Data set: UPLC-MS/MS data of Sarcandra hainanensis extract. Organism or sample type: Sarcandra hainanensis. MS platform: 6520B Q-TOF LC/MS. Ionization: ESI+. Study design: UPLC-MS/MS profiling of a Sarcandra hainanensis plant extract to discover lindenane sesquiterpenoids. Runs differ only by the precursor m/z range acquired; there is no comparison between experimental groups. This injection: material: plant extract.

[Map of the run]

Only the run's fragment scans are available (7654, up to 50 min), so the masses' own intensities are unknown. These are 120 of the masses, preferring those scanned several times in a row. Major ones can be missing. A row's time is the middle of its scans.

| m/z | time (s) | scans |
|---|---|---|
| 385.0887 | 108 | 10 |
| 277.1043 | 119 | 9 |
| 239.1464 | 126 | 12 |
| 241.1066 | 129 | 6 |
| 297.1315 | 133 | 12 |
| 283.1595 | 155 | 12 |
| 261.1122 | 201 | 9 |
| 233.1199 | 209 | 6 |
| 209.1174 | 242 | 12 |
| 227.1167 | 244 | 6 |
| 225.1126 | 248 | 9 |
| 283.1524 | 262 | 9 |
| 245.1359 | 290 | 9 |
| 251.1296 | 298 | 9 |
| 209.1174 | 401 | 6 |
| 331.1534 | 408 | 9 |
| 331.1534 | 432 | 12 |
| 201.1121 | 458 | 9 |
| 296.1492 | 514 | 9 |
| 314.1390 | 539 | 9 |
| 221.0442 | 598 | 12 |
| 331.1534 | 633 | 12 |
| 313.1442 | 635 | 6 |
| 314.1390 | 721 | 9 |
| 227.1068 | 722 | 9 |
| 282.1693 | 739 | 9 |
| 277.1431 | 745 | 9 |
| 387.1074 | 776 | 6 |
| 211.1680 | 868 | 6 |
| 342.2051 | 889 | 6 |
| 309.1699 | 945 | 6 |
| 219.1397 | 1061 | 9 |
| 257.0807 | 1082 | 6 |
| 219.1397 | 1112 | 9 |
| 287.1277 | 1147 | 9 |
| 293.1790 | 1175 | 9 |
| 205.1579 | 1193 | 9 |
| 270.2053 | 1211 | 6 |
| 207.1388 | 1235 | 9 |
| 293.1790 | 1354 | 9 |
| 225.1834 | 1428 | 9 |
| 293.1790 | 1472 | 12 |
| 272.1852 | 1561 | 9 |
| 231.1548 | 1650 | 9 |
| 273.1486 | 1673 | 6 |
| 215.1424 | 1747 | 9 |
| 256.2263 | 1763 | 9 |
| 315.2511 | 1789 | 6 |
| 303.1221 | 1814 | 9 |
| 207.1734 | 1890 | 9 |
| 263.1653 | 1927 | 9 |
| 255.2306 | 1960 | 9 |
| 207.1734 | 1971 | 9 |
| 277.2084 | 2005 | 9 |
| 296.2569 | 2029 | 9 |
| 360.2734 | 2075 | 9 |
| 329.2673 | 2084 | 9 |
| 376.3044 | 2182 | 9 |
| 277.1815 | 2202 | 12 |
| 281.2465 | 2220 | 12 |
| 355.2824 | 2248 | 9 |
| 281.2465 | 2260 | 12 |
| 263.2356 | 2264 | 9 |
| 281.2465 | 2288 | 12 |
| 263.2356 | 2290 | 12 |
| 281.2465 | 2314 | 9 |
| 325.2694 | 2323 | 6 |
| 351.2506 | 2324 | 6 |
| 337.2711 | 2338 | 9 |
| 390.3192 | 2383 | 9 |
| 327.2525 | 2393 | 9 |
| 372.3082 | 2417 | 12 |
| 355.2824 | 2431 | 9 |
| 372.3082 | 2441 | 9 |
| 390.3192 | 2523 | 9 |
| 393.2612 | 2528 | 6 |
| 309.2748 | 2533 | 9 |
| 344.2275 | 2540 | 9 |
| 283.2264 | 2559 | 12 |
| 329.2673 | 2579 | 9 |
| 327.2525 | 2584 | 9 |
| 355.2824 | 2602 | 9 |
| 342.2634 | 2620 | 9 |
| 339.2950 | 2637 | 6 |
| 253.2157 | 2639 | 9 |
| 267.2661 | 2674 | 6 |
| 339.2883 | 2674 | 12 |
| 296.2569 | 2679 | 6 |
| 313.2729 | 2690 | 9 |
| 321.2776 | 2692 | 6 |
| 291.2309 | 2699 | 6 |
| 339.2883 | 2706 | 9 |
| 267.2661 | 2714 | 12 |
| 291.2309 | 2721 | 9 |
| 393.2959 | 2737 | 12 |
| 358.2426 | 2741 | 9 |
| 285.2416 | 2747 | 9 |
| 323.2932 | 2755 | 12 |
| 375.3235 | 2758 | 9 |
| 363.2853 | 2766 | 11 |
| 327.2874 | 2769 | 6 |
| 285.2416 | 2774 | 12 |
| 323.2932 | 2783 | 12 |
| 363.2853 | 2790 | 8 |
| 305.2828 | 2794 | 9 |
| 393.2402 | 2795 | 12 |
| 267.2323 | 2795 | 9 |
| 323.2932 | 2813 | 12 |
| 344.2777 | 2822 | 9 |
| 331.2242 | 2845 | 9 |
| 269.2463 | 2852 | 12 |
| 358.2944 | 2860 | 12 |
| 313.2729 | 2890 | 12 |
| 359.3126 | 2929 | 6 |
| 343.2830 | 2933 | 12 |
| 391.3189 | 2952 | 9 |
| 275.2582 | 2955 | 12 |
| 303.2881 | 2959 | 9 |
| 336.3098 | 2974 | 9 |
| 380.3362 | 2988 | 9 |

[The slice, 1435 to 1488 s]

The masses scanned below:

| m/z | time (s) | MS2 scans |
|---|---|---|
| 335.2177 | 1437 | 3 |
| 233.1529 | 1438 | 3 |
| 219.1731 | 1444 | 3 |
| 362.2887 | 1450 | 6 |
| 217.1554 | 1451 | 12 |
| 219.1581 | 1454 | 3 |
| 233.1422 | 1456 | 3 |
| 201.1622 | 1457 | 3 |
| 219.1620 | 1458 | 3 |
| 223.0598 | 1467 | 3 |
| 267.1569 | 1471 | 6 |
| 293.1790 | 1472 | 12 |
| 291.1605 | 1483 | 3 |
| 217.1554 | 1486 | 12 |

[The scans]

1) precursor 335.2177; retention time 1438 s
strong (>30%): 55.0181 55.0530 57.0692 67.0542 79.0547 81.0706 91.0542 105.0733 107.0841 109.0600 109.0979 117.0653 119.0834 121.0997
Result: Likely formula C20H30O4 ([M+H]+, ion C20H31O4+). Estimated probability 0.77.
Peak formulas, by exact mass: 119.0834: C9H11+; 107.0841: C8H11+; 91.0542: C7H7+; 81.0706: C6H9+; 79.0547: C6H7+; 67.0542: C5H7+; 57.0692: C4H9+; 55.0530: C4H7+; 55.0181: C3H3O+

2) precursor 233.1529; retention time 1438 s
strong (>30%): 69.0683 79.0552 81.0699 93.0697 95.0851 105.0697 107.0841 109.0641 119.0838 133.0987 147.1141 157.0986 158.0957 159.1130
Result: Composition C15H21O2+; not identified further. Estimated probability 0.99.
Peak formulas, by exact mass: 119.0838: C9H11+; 109.0641: C7H9O+; 107.0841: C8H11+; 105.0697: C8H9+; 95.0851: C7H11+; 93.0697: C7H9+; 81.0699: C6H9+; 79.0552: C6H7+; 69.0683: C5H9+

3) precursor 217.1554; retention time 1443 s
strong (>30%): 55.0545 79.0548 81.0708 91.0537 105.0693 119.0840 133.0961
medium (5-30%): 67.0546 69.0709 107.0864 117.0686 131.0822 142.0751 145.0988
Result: Composition C15H21O+; not identified further. Estimated probability 1.00.
Peak formulas, by exact mass: 119.0840: C9H11+ (C6H10O lost); 117.0686: C9H9+; 107.0864: C8H11+; 105.0693: C8H9+; 91.0537: C7H7+; 81.0708: C6H9+; 79.0548: C6H7+; 69.0709: C5H9+; 67.0546: C5H7+; 55.0545: C4H7+

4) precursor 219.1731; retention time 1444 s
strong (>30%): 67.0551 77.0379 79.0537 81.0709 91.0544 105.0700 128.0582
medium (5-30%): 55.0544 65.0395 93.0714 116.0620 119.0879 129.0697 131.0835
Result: Composition C15H23O+; not identified further. Estimated probability 1.00. Class: Prenol lipids.
Peak formulas, by exact mass: 105.0700: C8H9+; 91.0544: C7H7+; 81.0709: C6H9+; 79.0537: C6H7+; 77.0379: C6H5+; 67.0551: C5H7+; 65.0395: C5H5+; 55.0544: C4H7+

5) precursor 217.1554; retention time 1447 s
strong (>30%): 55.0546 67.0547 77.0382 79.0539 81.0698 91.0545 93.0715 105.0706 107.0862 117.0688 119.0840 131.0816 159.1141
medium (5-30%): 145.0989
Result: Composition C15H21O+; not identified further. Estimated probability 1.00.
Peak formulas, by exact mass: 119.0840: C9H11+ (C6H10O lost); 117.0688: C9H9+; 107.0862: C8H11+; 105.0706: C8H9+; 91.0545: C7H7+; 81.0698: C6H9+; 79.0539: C6H7+; 77.0382: C6H5+; 67.0547: C5H7+; 55.0546: C4H7+

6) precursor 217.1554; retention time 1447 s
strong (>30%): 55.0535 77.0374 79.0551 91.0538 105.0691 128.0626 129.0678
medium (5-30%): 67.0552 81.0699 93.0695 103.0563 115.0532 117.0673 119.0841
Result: Composition C15H21O+; not identified further. Estimated probability 1.00.
Peak formulas, by exact mass: 119.0841: C9H11+ (C6H10O lost); 115.0532: C9H7+; 105.0691: C8H9+; 93.0695: C7H9+; 91.0538: C7H7+; 81.0699: C6H9+; 79.0551: C6H7+; 77.0374: C6H5+; 67.0552: C5H7+; 55.0535: C4H7+

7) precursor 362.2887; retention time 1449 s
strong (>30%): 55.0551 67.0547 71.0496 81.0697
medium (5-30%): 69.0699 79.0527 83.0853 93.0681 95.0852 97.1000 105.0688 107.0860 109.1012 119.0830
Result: Tentatively the lipid FA 18:1;O3 methyl ester (C19H36O5, [M+NH4]+). Estimated probability 0.67.
Peak formulas, by exact mass: 109.1012: C8H13+; 107.0860: C8H11+; 105.0688: C8H9+; 97.1000: C7H13+; 95.0852: C7H11+; 93.0681: C7H9+; 83.0853: C6H11+; 81.0697: C6H9+; 79.0527: C6H7+; 71.0496: C4H7O+; 69.0699: C5H9+; 67.0547: C5H7+; 55.0551: C4H7+

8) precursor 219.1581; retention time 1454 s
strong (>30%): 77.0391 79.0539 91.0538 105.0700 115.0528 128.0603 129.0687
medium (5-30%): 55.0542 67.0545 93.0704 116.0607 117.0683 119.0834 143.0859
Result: Fragments with one fitting formula: 55.0542 C4H7+. Formula: undetermined. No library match.

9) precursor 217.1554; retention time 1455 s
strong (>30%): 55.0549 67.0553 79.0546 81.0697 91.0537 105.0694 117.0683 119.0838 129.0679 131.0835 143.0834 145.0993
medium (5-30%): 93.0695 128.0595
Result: Composition C15H21O+; not identified further. Estimated probability 1.00.
Peak formulas, by exact mass: 143.0834: C11H11+ (C4H10O lost); 119.0838: C9H11+ (C6H10O lost); 117.0683: C9H9+; 105.0694: C8H9+; 93.0695: C7H9+; 91.0537: C7H7+; 81.0697: C6H9+; 79.0546: C6H7+; 67.0553: C5H7+; 55.0549: C4H7+

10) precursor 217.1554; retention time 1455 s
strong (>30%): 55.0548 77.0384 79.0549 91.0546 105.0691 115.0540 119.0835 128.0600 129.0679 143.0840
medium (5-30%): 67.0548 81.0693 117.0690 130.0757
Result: Composition C15H21O+; not identified further. Estimated probability 1.00.
Peak formulas, by exact mass: 143.0840: C11H11+ (C4H10O lost); 119.0835: C9H11+ (C6H10O lost); 117.0690: C9H9+; 115.0540: C9H7+; 105.0691: C8H9+; 91.0546: C7H7+; 81.0693: C6H9+; 79.0549: C6H7+; 77.0384: C6H5+; 67.0548: C5H7+; 55.0548: C4H7+

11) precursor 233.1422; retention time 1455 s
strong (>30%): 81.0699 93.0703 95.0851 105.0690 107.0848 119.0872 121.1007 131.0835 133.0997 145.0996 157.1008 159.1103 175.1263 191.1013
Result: Fragments with one fitting formula: 157.1008 C12H13+, 95.0851 C7H11+, 81.0699 C6H9+. Formula: undetermined. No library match.

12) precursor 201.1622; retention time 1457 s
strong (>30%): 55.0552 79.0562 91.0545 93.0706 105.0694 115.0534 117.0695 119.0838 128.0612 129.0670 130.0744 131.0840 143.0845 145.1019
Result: Composition C15H21+; not identified further. Estimated probability 0.96.
Peak formulas, by exact mass: 143.0845: C11H11+ (C4H10 lost); 119.0838: C9H11+ (C6H10 lost); 117.0695: C9H9+ (C6H12 lost); 115.0534: C9H7+ (C6H14 lost); 105.0694: C8H9+ (C7H12 lost); 93.0706: C7H9+; 91.0545: C7H7+; 55.0552: C4H7+

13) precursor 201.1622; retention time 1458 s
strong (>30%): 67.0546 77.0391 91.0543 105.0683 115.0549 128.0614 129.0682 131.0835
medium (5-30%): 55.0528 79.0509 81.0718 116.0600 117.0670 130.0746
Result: Composition C15H21+; not identified further. Estimated probability 0.96.
Peak formulas, by exact mass: 115.0549: C9H7+ (C6H14 lost); 105.0683: C8H9+ (C7H12 lost); 91.0543: C7H7+; 77.0391: C6H5+; 67.0546: C5H7+; 55.0528: C4H7+

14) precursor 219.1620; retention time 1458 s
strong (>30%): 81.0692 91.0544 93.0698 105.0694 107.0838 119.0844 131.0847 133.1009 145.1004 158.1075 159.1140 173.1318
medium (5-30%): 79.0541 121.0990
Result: Fragments with one fitting formula: 173.1318 C13H17+. Formula: undetermined. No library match.

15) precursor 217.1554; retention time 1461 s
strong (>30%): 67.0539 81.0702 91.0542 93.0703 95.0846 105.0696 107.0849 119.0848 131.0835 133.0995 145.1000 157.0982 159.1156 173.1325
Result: Composition C15H21O+; not identified further. Estimated probability 1.00.
Peak formulas, by exact mass: 173.1325: C13H17+ (C2H4O lost); 159.1156: C12H15+ (C3H6O lost); 119.0848: C9H11+ (C6H10O lost); 107.0849: C8H11+; 105.0696: C8H9+; 95.0846: C7H11+; 93.0703: C7H9+; 91.0542: C7H7+; 81.0702: C6H9+; 67.0539: C5H7+

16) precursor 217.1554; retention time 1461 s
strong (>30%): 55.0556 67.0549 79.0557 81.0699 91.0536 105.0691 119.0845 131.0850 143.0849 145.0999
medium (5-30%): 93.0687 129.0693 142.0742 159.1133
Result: Composition C15H21O+; not identified further. Estimated probability 1.00.
Peak formulas, by exact mass: 143.0849: C11H11+ (C4H10O lost); 119.0845: C9H11+ (C6H10O lost); 105.0691: C8H9+; 93.0687: C7H9+; 91.0536: C7H7+; 81.0699: C6H9+; 67.0549: C5H7+

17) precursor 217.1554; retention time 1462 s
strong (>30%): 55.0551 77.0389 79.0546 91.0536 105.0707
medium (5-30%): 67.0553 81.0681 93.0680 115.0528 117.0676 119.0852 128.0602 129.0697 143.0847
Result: Composition C15H21O+; not identified further. Estimated probability 1.00.
Peak formulas, by exact mass: 143.0847: C11H11+ (C4H10O lost); 119.0852: C9H11+ (C6H10O lost); 115.0528: C9H7+; 105.0707: C8H9+; 93.0680: C7H9+; 91.0536: C7H7+; 81.0681: C6H9+; 79.0546: C6H7+; 77.0389: C6H5+; 67.0553: C5H7+; 55.0551: C4H7+

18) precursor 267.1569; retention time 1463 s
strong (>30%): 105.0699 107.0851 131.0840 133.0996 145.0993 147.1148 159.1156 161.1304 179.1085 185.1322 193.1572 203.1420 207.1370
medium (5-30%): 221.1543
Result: [M+H]+ of C15H22O4. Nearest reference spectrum Deoxyartemisinin, CC1CCC2C(C)C(=O)OC3OC4(C)CCC1C32O4; the fit is partial, so an isomer is as likely.
Peak formulas, by exact mass: 221.1543: C14H21O2+ (CH2O2 lost); 207.1370: C13H19O2+ (C2H4O2 lost); 203.1420: C14H19O+ (CH2O2 + H2O lost); 193.1572: C13H21O+ (C2H2O3 lost); 185.1322: C14H17+; 161.1304: C12H17+; 159.1156: C12H15+; 147.1148: C11H15+; 107.0851: C8H11+; 105.0699: C8H9+

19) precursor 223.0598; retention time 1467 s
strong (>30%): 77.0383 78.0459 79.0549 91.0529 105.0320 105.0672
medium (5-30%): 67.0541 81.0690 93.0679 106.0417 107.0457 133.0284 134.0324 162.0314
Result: [M+H]+ of C11H10O5; a weak lead is Fraxidin, COc1cc2ccc(=O)oc2c(O)c1OC or something close to it. Estimated probability 0.64. Class: Coumarins and derivatives.
Ranked candidates for C11H10O5 [M+H]+: Fraxidin, COc1cc2ccc(=O)oc2c(O)c1OC: 6%; Isofraxidin, COc1cc2ccc(=O)oc2c(OC)c1O: 6%; none of these: 88%
Peak formulas, by exact mass: 133.0284: C8H5O2+ (C3H6O3 lost); 105.0320: C7H5O+; 93.0679: C7H9+; 91.0529: C7H7+; 79.0549: C6H7+; 77.0383: C6H5+; 67.0541: C5H7+

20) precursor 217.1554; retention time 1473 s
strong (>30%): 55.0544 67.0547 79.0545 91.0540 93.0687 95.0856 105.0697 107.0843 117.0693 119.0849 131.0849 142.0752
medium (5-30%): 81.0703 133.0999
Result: Composition C15H21O+; not identified further. Estimated probability 1.00.
Peak formulas, by exact mass: 119.0849: C9H11+ (C6H10O lost); 117.0693: C9H9+; 107.0843: C8H11+; 105.0697: C8H9+; 95.0856: C7H11+; 93.0687: C7H9+; 91.0540: C7H7+; 81.0703: C6H9+; 79.0545: C6H7+; 67.0547: C5H7+; 55.0544: C4H7+

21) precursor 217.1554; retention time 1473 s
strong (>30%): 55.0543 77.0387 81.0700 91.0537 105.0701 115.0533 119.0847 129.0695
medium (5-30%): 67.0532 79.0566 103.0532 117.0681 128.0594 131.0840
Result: Composition C15H21O+; not identified further. Estimated probability 1.00.
Peak formulas, by exact mass: 119.0847: C9H11+ (C6H10O lost); 117.0681: C9H9+; 115.0533: C9H7+; 105.0701: C8H9+; 103.0532: C8H7+; 91.0537: C7H7+; 81.0700: C6H9+; 77.0387: C6H5+; 67.0532: C5H7+; 55.0543: C4H7+

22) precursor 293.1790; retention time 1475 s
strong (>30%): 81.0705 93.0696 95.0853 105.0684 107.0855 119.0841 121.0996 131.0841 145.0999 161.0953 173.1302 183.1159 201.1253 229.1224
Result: Fragments with one fitting formula: 107.0855 C8H11+, 95.0853 C7H11+, 93.0696 C7H9+, 81.0705 C6H9+. Formula: undetermined. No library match.

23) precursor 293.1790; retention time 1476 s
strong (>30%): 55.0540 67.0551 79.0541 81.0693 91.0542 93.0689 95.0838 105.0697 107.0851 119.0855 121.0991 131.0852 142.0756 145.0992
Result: Fragments with one fitting formula: 119.0855 C9H11+, 107.0851 C8H11+, 105.0697 C8H9+, 91.0542 C7H7+, 79.0541 C6H7+, 67.0551 C5H7+, 55.0540 C4H7+. Tentative formulas, best first: C14H29O4S+ 0.20. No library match.

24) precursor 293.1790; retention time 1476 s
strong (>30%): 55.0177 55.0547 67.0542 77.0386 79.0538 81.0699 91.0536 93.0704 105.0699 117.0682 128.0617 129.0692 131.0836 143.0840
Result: Fragments with one fitting formula: 105.0699 C8H9+, 93.0704 C7H9+, 81.0699 C6H9+, 77.0386 C6H5+, 67.0542 C5H7+, 55.0547 C4H7+, 55.0177 C3H3O+. Formula: undetermined. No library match.

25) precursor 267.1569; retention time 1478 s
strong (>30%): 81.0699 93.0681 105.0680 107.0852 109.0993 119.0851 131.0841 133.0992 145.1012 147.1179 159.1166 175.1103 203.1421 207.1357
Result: Likely formula C15H22O4 ([M+H]+, ion C15H23O4+). Estimated probability 0.91.
Ranked candidates for C15H22O4 [M+H]+: Deoxyartemisinin, CC1CCC2C(C)C(=O)OC3OC4(C)CCC1C32O4: 20%; CC1=COC2OC3(C)CCC4C(C)CCC1C24OO3: 7%; none of these: 73%
Peak formulas, by exact mass: 207.1357: C13H19O2+ (C2H4O2 lost); 203.1421: C14H19O+ (CH2O2 + H2O lost); 175.1103: C12H15O+ (C3H8O3 lost); 159.1166: C12H15+; 119.0851: C9H11+; 109.0993: C8H13+; 107.0852: C8H11+; 105.0680: C8H9+; 93.0681: C7H9+; 81.0699: C6H9+

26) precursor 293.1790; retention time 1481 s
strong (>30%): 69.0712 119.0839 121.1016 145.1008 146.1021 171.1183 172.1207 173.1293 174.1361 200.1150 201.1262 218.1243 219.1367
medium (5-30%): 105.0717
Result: Formula: undetermined. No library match.

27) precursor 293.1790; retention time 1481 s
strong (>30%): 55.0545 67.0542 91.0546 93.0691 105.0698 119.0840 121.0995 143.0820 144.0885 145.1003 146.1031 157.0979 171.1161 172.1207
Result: Fragments with one fitting formula: 171.1161 C13H15+, 105.0698 C8H9+, 91.0546 C7H7+, 67.0542 C5H7+, 55.0545 C4H7+. Formula: undetermined. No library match.

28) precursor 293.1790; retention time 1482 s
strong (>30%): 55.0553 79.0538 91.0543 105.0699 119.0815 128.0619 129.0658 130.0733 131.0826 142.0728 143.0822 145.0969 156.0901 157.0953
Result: Fragments with one fitting formula: 105.0699 C8H9+, 91.0543 C7H7+, 55.0553 C4H7+. Formula: undetermined. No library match.

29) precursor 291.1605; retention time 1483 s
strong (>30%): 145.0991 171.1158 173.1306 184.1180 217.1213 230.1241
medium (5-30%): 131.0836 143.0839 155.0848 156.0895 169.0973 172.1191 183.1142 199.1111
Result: Fragments with one fitting formula: 155.0848 C12H11+. Formula: undetermined. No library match.

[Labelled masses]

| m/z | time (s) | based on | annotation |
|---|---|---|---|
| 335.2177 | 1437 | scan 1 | probably C20H30O4 [M+H]+ |
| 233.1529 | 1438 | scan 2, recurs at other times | C15H21O2+ (perhaps background, or a peak's tail) |
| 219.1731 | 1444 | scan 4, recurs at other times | C15H23O+ (perhaps background, or a peak's tail) |
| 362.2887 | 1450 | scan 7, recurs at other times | tentatively FA 18:1;O3 methyl ester, C19H36O5 [M+NH4]+ (perhaps background, or a peak's tail) |
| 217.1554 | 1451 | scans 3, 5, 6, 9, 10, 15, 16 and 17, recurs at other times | C15H21O+ (perhaps background, or a peak's tail) |
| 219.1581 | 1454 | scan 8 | unknown |
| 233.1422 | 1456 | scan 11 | unknown |
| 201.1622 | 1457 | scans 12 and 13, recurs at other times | C15H21+ (perhaps background, or a peak's tail) |
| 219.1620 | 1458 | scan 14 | unknown |
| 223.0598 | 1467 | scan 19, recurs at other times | tentatively Fraxidin or an isomer, C11H10O5 [M+H]+ (perhaps background, or a peak's tail) |
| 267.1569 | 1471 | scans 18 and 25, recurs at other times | tentatively Deoxyartemisinin or an isomer, C15H22O4 [M+H]+ (perhaps background, or a peak's tail) |
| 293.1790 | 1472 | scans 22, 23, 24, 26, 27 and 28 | unknown |
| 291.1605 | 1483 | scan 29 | unknown |
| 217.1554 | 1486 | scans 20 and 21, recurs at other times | C15H21O+ (perhaps background, or a peak's tail) |